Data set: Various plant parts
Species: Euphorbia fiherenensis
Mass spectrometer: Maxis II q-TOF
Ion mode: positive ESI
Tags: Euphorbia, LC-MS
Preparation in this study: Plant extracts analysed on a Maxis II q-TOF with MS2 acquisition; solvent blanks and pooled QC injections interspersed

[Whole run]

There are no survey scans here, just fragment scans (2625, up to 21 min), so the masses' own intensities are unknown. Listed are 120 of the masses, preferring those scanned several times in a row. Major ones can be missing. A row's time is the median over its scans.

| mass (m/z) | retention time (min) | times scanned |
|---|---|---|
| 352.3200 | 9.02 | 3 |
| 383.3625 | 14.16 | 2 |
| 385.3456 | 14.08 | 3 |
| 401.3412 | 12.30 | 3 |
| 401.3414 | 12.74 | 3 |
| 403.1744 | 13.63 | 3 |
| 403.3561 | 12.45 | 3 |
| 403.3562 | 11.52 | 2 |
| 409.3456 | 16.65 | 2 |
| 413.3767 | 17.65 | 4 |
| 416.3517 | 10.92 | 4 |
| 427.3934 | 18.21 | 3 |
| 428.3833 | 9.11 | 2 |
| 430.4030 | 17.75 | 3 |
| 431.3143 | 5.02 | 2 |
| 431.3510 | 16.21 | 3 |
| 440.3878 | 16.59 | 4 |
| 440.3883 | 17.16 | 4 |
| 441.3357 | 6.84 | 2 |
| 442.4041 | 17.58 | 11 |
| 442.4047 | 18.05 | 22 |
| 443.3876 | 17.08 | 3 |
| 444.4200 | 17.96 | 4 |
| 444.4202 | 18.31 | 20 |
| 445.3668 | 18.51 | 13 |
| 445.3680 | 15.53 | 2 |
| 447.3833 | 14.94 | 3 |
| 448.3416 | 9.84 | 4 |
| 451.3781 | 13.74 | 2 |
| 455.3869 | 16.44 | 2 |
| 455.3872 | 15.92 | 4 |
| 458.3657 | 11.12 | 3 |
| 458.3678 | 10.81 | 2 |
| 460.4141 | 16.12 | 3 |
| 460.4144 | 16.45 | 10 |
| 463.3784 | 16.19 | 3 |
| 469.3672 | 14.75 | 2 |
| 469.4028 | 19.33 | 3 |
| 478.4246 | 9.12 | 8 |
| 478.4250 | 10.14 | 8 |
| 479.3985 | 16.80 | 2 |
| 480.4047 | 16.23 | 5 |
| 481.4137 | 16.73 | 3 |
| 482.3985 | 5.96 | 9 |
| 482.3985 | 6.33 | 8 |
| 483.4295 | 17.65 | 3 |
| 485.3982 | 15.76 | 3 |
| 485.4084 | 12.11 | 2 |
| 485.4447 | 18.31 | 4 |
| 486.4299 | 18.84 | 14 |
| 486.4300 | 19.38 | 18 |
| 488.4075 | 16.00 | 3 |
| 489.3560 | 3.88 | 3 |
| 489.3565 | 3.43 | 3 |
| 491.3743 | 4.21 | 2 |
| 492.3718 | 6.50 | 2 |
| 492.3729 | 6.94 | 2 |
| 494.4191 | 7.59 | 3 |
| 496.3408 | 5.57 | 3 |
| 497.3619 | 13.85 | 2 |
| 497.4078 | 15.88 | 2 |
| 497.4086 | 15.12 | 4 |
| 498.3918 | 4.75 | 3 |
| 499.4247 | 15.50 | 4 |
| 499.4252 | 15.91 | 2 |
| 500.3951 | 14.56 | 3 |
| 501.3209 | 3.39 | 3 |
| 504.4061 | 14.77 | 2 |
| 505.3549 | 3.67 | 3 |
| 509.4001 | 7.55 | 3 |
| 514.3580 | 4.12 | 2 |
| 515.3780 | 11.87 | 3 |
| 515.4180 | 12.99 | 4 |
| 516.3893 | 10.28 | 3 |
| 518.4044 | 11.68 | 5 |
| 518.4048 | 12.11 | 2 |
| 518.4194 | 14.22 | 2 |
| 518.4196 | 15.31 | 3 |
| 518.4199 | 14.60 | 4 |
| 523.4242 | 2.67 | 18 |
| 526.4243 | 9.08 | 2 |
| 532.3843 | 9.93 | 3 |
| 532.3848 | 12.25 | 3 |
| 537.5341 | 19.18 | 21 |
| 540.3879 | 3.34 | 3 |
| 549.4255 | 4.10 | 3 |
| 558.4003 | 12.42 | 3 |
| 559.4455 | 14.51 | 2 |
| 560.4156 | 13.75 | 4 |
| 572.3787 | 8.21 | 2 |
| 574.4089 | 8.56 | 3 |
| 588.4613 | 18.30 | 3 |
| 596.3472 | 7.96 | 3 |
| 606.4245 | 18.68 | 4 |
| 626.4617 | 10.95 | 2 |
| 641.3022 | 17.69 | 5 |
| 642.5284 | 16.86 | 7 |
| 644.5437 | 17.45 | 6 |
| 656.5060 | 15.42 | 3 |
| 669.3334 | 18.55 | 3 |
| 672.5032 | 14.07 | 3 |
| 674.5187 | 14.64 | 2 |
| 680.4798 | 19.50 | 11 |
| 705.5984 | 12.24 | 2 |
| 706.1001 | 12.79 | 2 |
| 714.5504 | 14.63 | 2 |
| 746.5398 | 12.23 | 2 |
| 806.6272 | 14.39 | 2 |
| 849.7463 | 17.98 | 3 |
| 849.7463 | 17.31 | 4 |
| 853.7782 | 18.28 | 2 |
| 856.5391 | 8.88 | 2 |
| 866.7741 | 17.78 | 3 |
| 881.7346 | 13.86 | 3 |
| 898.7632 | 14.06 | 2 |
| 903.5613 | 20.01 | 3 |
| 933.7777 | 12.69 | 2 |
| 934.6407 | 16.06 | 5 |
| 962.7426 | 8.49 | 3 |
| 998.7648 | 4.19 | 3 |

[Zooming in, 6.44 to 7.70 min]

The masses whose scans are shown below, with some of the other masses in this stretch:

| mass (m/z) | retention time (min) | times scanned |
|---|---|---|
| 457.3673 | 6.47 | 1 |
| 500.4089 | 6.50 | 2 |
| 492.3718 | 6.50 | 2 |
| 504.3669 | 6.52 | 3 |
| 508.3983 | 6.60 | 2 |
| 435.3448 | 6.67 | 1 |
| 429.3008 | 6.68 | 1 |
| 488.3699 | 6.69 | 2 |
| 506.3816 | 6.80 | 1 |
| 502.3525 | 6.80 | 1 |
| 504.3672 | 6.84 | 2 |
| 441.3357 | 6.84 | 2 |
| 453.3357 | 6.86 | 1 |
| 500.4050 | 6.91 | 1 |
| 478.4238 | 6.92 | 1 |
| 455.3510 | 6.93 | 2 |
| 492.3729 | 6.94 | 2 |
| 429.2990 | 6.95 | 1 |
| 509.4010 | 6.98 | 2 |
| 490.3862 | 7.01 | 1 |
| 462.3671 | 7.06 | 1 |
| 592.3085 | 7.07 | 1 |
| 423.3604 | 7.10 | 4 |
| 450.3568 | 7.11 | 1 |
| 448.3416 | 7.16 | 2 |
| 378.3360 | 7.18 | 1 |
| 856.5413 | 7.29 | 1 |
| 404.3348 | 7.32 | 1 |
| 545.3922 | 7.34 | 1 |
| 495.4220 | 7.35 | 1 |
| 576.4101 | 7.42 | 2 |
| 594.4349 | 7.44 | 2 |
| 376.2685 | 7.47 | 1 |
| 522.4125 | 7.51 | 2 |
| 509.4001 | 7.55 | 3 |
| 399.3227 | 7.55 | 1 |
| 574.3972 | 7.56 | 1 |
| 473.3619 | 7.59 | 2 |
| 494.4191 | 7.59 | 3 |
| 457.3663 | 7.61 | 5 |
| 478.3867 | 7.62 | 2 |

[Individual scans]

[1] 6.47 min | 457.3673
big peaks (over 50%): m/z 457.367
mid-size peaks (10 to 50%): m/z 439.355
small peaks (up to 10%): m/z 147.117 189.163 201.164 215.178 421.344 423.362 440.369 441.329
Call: Ion formula C30H49O3+; adduct and structure open. Estimated probability 0.99.
Annotated peaks: 147.117 = C11H15+; 201.164 = C15H21+; 215.178 = C16H23+; 421.344 = C30H45O+ (loss of 2 H2O); 439.355 = C30H47O2+ (loss of H2O); 457.367 = precursor

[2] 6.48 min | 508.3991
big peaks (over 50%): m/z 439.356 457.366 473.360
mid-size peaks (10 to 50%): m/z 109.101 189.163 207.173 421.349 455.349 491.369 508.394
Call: Ion C30H54NO5+, likely [M+NH4]+ of C30H50O5; structure open. Estimated probability 0.97.
Annotated peaks: 109.101 = C8H13+; 207.173 = C14H23O+; 455.349 = C30H47O3+ (loss of 2 H2O + NH3); 473.360 = C30H49O4+ (loss of H2O + NH3); 491.369 = C30H51O5+ (loss of NH3); 508.394 = precursor

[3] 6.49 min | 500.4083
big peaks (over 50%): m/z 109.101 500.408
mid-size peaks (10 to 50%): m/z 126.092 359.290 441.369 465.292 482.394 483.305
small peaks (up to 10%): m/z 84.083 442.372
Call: Ion formula probably C32H54NO3+. Estimated probability 0.80.
Annotated peaks: 109.101 = C8H13+; 126.092 = C7H12NO+; 359.290 = C24H39O2+; 441.369 = C30H49O2+ (loss of C2H5NO); 482.394 = C32H52NO2+ (loss of H2O); 500.408 = precursor

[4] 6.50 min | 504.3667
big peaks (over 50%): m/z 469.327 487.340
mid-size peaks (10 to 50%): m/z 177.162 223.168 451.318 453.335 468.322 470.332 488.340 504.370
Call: Ion C30H50NO5+, likely [M+NH4]+ of C30H46O5; structure open. Estimated probability 0.94.
Annotated peaks: 223.168 = C14H23O2+; 451.318 = C30H43O3+ (loss of 2 H2O + NH3); 469.327 = C30H45O4+ (loss of H2O + NH3); 487.340 = C30H47O5+ (loss of NH3); 488.340 = C29H46NO5+ (loss of CH4); 504.370 = precursor

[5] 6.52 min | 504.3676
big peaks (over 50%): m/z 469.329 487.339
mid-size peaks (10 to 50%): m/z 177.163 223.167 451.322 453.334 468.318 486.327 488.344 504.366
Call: Ion C30H50NO5+, likely [M+NH4]+ of C30H46O5; structure open. Estimated probability 0.94.
Annotated peaks: 223.167 = C14H23O2+; 451.322 = C30H43O3+ (loss of 2 H2O + NH3); 469.329 = C30H45O4+ (loss of H2O + NH3); 487.339 = C30H47O5+ (loss of NH3); 504.366 = precursor

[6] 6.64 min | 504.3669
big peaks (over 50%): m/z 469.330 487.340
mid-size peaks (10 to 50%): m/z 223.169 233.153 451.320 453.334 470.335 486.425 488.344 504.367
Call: Ion C30H50NO5+, likely [M+NH4]+ of C30H46O5; structure open. Estimated probability 0.94.
Annotated peaks: 223.169 = C14H23O2+; 233.153 = C15H21O2+; 451.320 = C30H43O3+ (loss of 2 H2O + NH3); 469.330 = C30H45O4+ (loss of H2O + NH3); 487.340 = C30H47O5+ (loss of NH3); 504.367 = precursor

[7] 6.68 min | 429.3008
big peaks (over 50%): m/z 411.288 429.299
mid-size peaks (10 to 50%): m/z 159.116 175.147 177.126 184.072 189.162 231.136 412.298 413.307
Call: Formula only (level 4): ion C27H41O4+; adduct uncertain.
Annotated peaks: 159.116 = C12H15+; 175.147 = C13H19+; 177.126 = C12H17O+; 231.136 = C15H19O2+; 411.288 = C27H39O3+ (loss of H2O); 429.299 = precursor

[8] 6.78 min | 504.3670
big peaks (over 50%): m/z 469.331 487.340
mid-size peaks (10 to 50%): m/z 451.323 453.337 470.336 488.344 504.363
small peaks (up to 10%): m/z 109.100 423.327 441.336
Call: Ion C30H50NO5+, likely [M+NH4]+ of C30H46O5; structure open. Estimated probability 0.95.
Annotated peaks: 109.100 = C8H13+; 423.327 = C29H43O2+; 441.336 = C29H45O3+ (loss of CH5NO2); 451.323 = C30H43O3+ (loss of 2 H2O + NH3); 469.331 = C30H45O4+ (loss of H2O + NH3); 487.340 = C30H47O5+ (loss of NH3); 504.363 = precursor

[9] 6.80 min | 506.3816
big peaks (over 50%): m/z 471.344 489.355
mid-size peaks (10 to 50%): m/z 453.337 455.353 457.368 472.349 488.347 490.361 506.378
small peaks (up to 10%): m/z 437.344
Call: Ion C30H52NO5+, likely [M+NH4]+ of C30H48O5; structure open. Estimated probability 0.97.
Annotated peaks: 453.337 = C30H45O3+ (loss of 2 H2O + NH3); 471.344 = C30H47O4+ (loss of H2O + NH3); 489.355 = C30H49O5+ (loss of NH3); 506.378 = precursor

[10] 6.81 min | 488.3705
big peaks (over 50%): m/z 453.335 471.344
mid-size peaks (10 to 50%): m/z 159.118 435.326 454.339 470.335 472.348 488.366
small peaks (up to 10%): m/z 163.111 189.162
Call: Ion C30H50NO4+, likely [M+NH4]+ of C30H46O4; structure open. Estimated probability 0.96.
Annotated peaks: 159.118 = C12H15+; 163.111 = C11H15O+; 435.326 = C30H43O2+ (loss of 2 H2O + NH3); 453.335 = C30H45O3+ (loss of H2O + NH3); 471.344 = C30H47O4+ (loss of NH3)

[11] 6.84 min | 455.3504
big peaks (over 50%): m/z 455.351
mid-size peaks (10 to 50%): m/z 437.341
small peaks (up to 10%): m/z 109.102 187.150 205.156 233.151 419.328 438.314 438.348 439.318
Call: Ion formula C30H47O3+; adduct and structure open. Estimated probability 0.96.
Annotated peaks: 109.102 = C8H13+; 205.156 = C14H21O+; 233.151 = C15H21O2+; 419.328 = C30H43O+ (loss of 2 H2O); 437.341 = C30H45O2+ (loss of H2O); 439.318 = C29H43O3+ (loss of CH4); 455.351 = precursor

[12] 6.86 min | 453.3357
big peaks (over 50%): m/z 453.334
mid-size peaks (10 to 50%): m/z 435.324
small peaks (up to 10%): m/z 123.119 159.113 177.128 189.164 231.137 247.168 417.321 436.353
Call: Ion formula C30H45O3+; adduct and structure open. Estimated probability 0.92.
Annotated peaks: 177.128 = C12H17O+; 231.137 = C15H19O2+; 247.168 = C16H23O2+; 435.324 = C30H43O2+ (loss of H2O); 453.334 = precursor
Possible structures for C30H44O3 [M+H]+ (probability): CC1CCC23CCC4(C)C5(C)CCC6C(C)(C)C(=O)CCC6(C)C5C=CC4(OC2=O)C3C1C 0.11; Melliferone, CC1(C)CCC23CCC4(C)C5(C)CCC6C(C)(C)C(=O)CCC6(C)C5C=CC4(OC2=O)C3C1 0.10; other 0.79

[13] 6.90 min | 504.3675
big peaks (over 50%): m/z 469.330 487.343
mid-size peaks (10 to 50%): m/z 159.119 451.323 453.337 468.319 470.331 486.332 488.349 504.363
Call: Ion C30H50NO5+, likely [M+NH4]+ of C30H46O5; structure open. Estimated probability 0.94.
Annotated peaks: 451.323 = C30H43O3+ (loss of 2 H2O + NH3); 469.330 = C30H45O4+ (loss of H2O + NH3); 487.343 = C30H47O5+ (loss of NH3); 504.363 = precursor

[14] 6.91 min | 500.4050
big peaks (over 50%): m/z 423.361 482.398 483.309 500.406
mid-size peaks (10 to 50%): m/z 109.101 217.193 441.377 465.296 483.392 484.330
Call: Ion formula C30H55NNaO3+; adduct and structure open. This ion alone may not settle the call. Estimated probability 0.98.
Annotated peaks: 109.101 = C8H13+; 482.398 = C30H53NNaO2+ (loss of H2O); 500.406 = precursor

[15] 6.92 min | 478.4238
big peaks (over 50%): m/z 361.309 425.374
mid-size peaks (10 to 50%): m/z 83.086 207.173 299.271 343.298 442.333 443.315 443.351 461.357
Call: Ion C30H56NO3+, likely [M+NH4]+ of C30H52O3; structure open. Estimated probability 0.92.
Annotated peaks: 83.086 = C6H11+; 207.173 = C14H23O+; 361.309 = C24H41O2+; 425.374 = C30H49O+ (loss of 2 H2O + NH3)

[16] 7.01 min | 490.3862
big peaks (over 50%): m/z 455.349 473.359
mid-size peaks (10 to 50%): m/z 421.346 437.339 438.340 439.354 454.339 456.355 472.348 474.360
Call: Ion C30H52NO4+, likely [M+NH4]+ of C30H48O4; structure open. Estimated probability 0.97.
Annotated peaks: 437.339 = C30H45O2+ (loss of 2 H2O + NH3); 438.340 = C29H44NO2+; 455.349 = C30H47O3+ (loss of H2O + NH3); 473.359 = C30H49O4+ (loss of NH3)

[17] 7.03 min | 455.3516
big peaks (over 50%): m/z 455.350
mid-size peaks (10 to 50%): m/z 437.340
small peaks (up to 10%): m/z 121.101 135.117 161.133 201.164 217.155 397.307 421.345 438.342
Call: Ion formula C30H47O3+; adduct and structure open. Estimated probability 0.98.
Annotated peaks: 201.164 = C15H21+; 397.307 = C27H41O2+ (loss of C3H6O); 437.340 = C30H45O2+ (loss of H2O); 455.350 = precursor

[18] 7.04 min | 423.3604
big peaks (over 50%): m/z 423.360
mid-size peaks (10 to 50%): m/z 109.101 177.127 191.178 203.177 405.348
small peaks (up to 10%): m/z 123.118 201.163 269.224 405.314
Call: Ion formula probably C30H47O+. Estimated probability 0.89.
Annotated peaks: 109.101 = C8H13+; 177.127 = C12H17O+; 201.163 = C15H21+; 269.224 = C20H29+; 405.348 = C30H45+ (loss of H2O); 423.360 = precursor

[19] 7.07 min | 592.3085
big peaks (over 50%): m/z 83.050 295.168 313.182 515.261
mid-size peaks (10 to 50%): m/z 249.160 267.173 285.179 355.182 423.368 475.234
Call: No confident match or formula.

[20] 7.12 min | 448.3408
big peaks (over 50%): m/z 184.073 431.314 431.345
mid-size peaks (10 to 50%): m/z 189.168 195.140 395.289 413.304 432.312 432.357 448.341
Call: Precursor loses NH3 to 431.314, H2O + NH3 to 413.304.

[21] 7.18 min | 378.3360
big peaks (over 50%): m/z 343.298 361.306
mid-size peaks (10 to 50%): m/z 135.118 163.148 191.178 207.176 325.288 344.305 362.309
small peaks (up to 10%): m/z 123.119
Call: Ion C24H44NO2+, likely [M+NH4]+ of C24H40O2; structure open. Estimated probability 0.95. Likely class: Steroids and steroid derivatives.
Annotated peaks: 207.176 = C14H23O+; 325.288 = C24H37+ (loss of 2 H2O + NH3); 343.298 = C24H39O+ (loss of H2O + NH3); 361.306 = C24H41O2+ (loss of NH3)
Possible structures for C24H40O2 [M+NH4]+ (probability): Aglaiabbreviatin C, CC(=O)C1CCC2(C)C1CCC1C3(C)CCC(O)C(C)(C)C3CCC12C 0.14; other 0.86

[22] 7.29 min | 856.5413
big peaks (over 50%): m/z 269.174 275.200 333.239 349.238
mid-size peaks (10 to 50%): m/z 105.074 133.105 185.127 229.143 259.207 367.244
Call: No confident match or formula.

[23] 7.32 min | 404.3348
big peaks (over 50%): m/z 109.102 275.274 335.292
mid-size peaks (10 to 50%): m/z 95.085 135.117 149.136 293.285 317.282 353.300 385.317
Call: Candidate ion formulas, none certain: C22H46NO5+, score 0.61. The first would be C22H42O5 as [M+NH4]+. Assuming C22H46NO5+: fragments: 293.285 C20H37O+, 275.274 C20H35+, 109.102 C8H13+, 95.085 C7H11+.

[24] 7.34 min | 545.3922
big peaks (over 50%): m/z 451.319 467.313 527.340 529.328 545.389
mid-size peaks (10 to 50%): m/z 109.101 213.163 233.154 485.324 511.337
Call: Ion formula probably C32H53N2O5+. This ion alone may not settle the call. Estimated probability 0.56.
Annotated peaks: 109.101 = C8H13+; 213.163 = C16H21+; 233.154 = C15H21O2+; 467.313 = C30H43O4+; 485.324 = C30H45O5+ (loss of C2H8N2); 545.389 = precursor

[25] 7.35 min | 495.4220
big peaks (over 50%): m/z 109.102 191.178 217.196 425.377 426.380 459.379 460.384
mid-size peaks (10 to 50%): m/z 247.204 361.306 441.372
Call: Ion formula probably C30H56NO4+. The selected precursor is its M+1 isotope peak. Estimated probability 0.89.

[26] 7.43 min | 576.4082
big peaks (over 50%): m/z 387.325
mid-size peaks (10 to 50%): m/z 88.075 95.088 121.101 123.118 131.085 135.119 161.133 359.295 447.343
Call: Fragments with one fitting formula: 88.075 C4H10NO+.

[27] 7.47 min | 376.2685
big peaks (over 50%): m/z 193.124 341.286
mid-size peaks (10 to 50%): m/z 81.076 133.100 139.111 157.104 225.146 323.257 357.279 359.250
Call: No confident match or formula.

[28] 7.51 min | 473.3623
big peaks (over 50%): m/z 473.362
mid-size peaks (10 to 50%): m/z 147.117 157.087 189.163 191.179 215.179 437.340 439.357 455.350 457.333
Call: Ion formula probably C30H49O4+. A better scan would help confirm this. Estimated probability 0.90.
Annotated peaks: 147.117 = C11H15+; 157.087 = C8H13O3+; 215.179 = C16H23+; 437.340 = C30H45O2+ (loss of 2 H2O); 455.350 = C30H47O3+ (loss of H2O); 457.333 = C29H45O4+ (loss of CH4); 473.362 = precursor

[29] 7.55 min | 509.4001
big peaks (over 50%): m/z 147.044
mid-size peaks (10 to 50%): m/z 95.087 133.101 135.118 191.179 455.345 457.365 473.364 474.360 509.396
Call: Precursor loses H2O + NH3 to 474.360. Fragments with one fitting formula: 95.087 C7H11+.

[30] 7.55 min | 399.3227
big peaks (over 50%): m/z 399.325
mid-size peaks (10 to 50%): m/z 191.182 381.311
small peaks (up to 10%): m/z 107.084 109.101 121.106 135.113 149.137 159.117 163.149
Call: Ion formula C27H43O2+; adduct and structure open. A better scan would help confirm this. Estimated probability 0.92.
Annotated peaks: 107.084 = C8H11+; 109.101 = C8H13+; 159.117 = C12H15+; 381.311 = C27H41O+ (loss of H2O); 399.325 = precursor

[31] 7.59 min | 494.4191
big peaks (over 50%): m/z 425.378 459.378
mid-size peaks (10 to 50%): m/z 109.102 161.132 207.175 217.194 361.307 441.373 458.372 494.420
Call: Ion C30H56NO4+, likely [M+NH4]+ of C30H52O4; structure open. Estimated probability 0.97. Likely class: Prenol lipids.
Annotated peaks: 109.102 = C8H13+; 207.175 = C14H23O+; 217.194 = C16H25+; 361.307 = C24H41O2+; 441.373 = C30H49O2+ (loss of 2 H2O + NH3); 459.378 = C30H51O3+ (loss of H2O + NH3); 494.420 = precursor

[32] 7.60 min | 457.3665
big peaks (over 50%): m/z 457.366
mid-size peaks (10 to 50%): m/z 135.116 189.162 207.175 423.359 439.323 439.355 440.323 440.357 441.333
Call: Ion formula C30H49O3+; adduct and structure open. May be an in-source fragment. Estimated probability 1.00.
Annotated peaks: 207.175 = C14H23O+; 439.355 = C30H47O2+ (loss of H2O); 441.333 = C29H45O3+ (loss of CH4); 457.366 = precursor

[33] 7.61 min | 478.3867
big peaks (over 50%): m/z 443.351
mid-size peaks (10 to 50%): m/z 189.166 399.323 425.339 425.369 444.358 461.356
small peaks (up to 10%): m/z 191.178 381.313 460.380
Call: Ion C29H52NO4+, likely [M+NH4]+ of C29H48O4; structure open. Estimated probability 0.81.
Annotated peaks: 381.313 = C27H41O+; 399.323 = C27H43O2+; 425.339 = C29H45O2+ (loss of 2 H2O + NH3); 443.351 = C29H47O3+ (loss of H2O + NH3); 460.380 = C29H50NO3+ (loss of H2O); 461.356 = C29H49O4+ (loss of NH3)

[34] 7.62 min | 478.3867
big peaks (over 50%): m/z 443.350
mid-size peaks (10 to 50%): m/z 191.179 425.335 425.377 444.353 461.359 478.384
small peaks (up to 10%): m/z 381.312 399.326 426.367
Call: Ion C29H52NO4+, likely [M+NH4]+ of C29H48O4; structure open. Estimated probability 0.82.
Annotated peaks: 381.312 = C27H41O+; 399.326 = C27H43O2+; 443.350 = C29H47O3+ (loss of H2O + NH3); 461.359 = C29H49O4+ (loss of NH3); 478.384 = precursor

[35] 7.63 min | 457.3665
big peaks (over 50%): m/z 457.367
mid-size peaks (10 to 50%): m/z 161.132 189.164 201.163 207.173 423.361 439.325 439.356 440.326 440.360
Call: Ion formula C30H49O3+; adduct and structure open. May be an in-source fragment. Estimated probability 1.00.
Annotated peaks: 201.163 = C15H21+; 207.173 = C14H23O+; 439.356 = C30H47O2+ (loss of H2O); 457.367 = precursor

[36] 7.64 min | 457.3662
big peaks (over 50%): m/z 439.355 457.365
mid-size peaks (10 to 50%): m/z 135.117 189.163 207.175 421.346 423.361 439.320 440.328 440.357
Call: Ion formula C30H49O3+; adduct and structure open. May be an in-source fragment. Estimated probability 1.00.
Annotated peaks: 207.175 = C14H23O+; 421.346 = C30H45O+ (loss of 2 H2O); 439.355 = C30H47O2+ (loss of H2O); 457.365 = precursor

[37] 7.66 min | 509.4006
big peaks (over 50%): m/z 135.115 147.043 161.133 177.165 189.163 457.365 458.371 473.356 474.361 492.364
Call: Precursor loses H2O + NH3 to 474.361.

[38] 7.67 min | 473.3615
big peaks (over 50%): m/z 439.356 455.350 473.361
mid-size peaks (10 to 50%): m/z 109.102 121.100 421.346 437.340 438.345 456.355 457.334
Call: Ion formula C30H49O4+; adduct and structure open. Estimated probability 0.96. Likely class: Prenol lipids. A better scan would help confirm this.
Annotated peaks: 109.102 = C8H13+; 437.340 = C30H45O2+ (loss of 2 H2O); 455.350 = C30H47O3+ (loss of H2O); 457.334 = C29H45O4+ (loss of CH4); 473.361 = precursor

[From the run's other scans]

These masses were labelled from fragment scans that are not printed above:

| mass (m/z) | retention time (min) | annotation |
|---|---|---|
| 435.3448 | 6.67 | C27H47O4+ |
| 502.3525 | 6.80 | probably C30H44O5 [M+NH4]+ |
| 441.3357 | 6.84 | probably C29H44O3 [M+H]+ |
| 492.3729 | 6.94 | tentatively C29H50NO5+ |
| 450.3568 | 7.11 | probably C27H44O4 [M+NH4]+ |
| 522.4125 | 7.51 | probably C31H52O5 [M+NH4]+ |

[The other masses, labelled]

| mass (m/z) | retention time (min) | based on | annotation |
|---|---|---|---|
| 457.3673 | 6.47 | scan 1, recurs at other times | C30H49O3+ (perhaps background, or a peak's tail) |
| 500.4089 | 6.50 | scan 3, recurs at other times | tentatively C32H54NO3+ (perhaps background, or a peak's tail) |
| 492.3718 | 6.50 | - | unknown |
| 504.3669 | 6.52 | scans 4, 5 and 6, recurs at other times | probably C30H46O5 [M+NH4]+ (perhaps background, or a peak's tail) |
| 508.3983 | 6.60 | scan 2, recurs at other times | probably C30H50O5 [M+NH4]+ (perhaps background, or a peak's tail) |
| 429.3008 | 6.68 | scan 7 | C27H41O4+ |
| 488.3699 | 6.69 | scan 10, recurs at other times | probably C30H46O4 [M+NH4]+ (perhaps background, or a peak's tail) |
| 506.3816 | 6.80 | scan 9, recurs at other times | probably C30H48O5 [M+NH4]+ (perhaps background, or a peak's tail) |
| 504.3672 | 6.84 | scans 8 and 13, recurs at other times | probably C30H46O5 [M+NH4]+ (perhaps background, or a peak's tail) |
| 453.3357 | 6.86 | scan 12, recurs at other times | C30H45O3+ (perhaps background, or a peak's tail) |
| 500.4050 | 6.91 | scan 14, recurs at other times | probably C30H55NNaO3+ (perhaps background, or a peak's tail) |
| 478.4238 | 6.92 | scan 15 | probably C30H52O3 [M+NH4]+ |
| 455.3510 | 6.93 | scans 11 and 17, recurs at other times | C30H47O3+ (perhaps background, or a peak's tail) |
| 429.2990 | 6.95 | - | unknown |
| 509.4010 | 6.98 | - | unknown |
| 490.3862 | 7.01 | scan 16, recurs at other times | probably C30H48O4 [M+NH4]+ (perhaps background, or a peak's tail) |
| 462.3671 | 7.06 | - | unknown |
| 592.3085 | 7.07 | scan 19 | unknown |
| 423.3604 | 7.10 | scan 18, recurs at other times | tentatively C30H47O+ (perhaps background, or a peak's tail) |
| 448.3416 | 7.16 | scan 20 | unknown |
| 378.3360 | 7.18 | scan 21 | probably C24H40O2 [M+NH4]+ |
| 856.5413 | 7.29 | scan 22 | unknown |
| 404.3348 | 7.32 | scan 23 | unknown |
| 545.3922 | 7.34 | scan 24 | tentatively C32H53N2O5+ |
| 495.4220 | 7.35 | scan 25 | perhaps an isotope peak of C30H56NO4+ |
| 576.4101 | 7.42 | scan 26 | unknown |
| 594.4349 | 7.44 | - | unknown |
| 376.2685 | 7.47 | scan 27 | unknown |
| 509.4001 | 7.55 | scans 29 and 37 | unknown |
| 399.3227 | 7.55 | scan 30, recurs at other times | probably C27H43O2+ (perhaps background, or a peak's tail) |
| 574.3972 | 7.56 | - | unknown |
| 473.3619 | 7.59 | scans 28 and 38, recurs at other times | tentatively C30H49O4+ (perhaps background, or a peak's tail) |
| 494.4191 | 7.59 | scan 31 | probably C30H52O4 [M+NH4]+ |
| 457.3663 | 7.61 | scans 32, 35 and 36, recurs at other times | C30H49O3+ (perhaps background, or a peak's tail) |
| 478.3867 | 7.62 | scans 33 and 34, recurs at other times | probably C29H48O4 [M+NH4]+ (perhaps background, or a peak's tail) |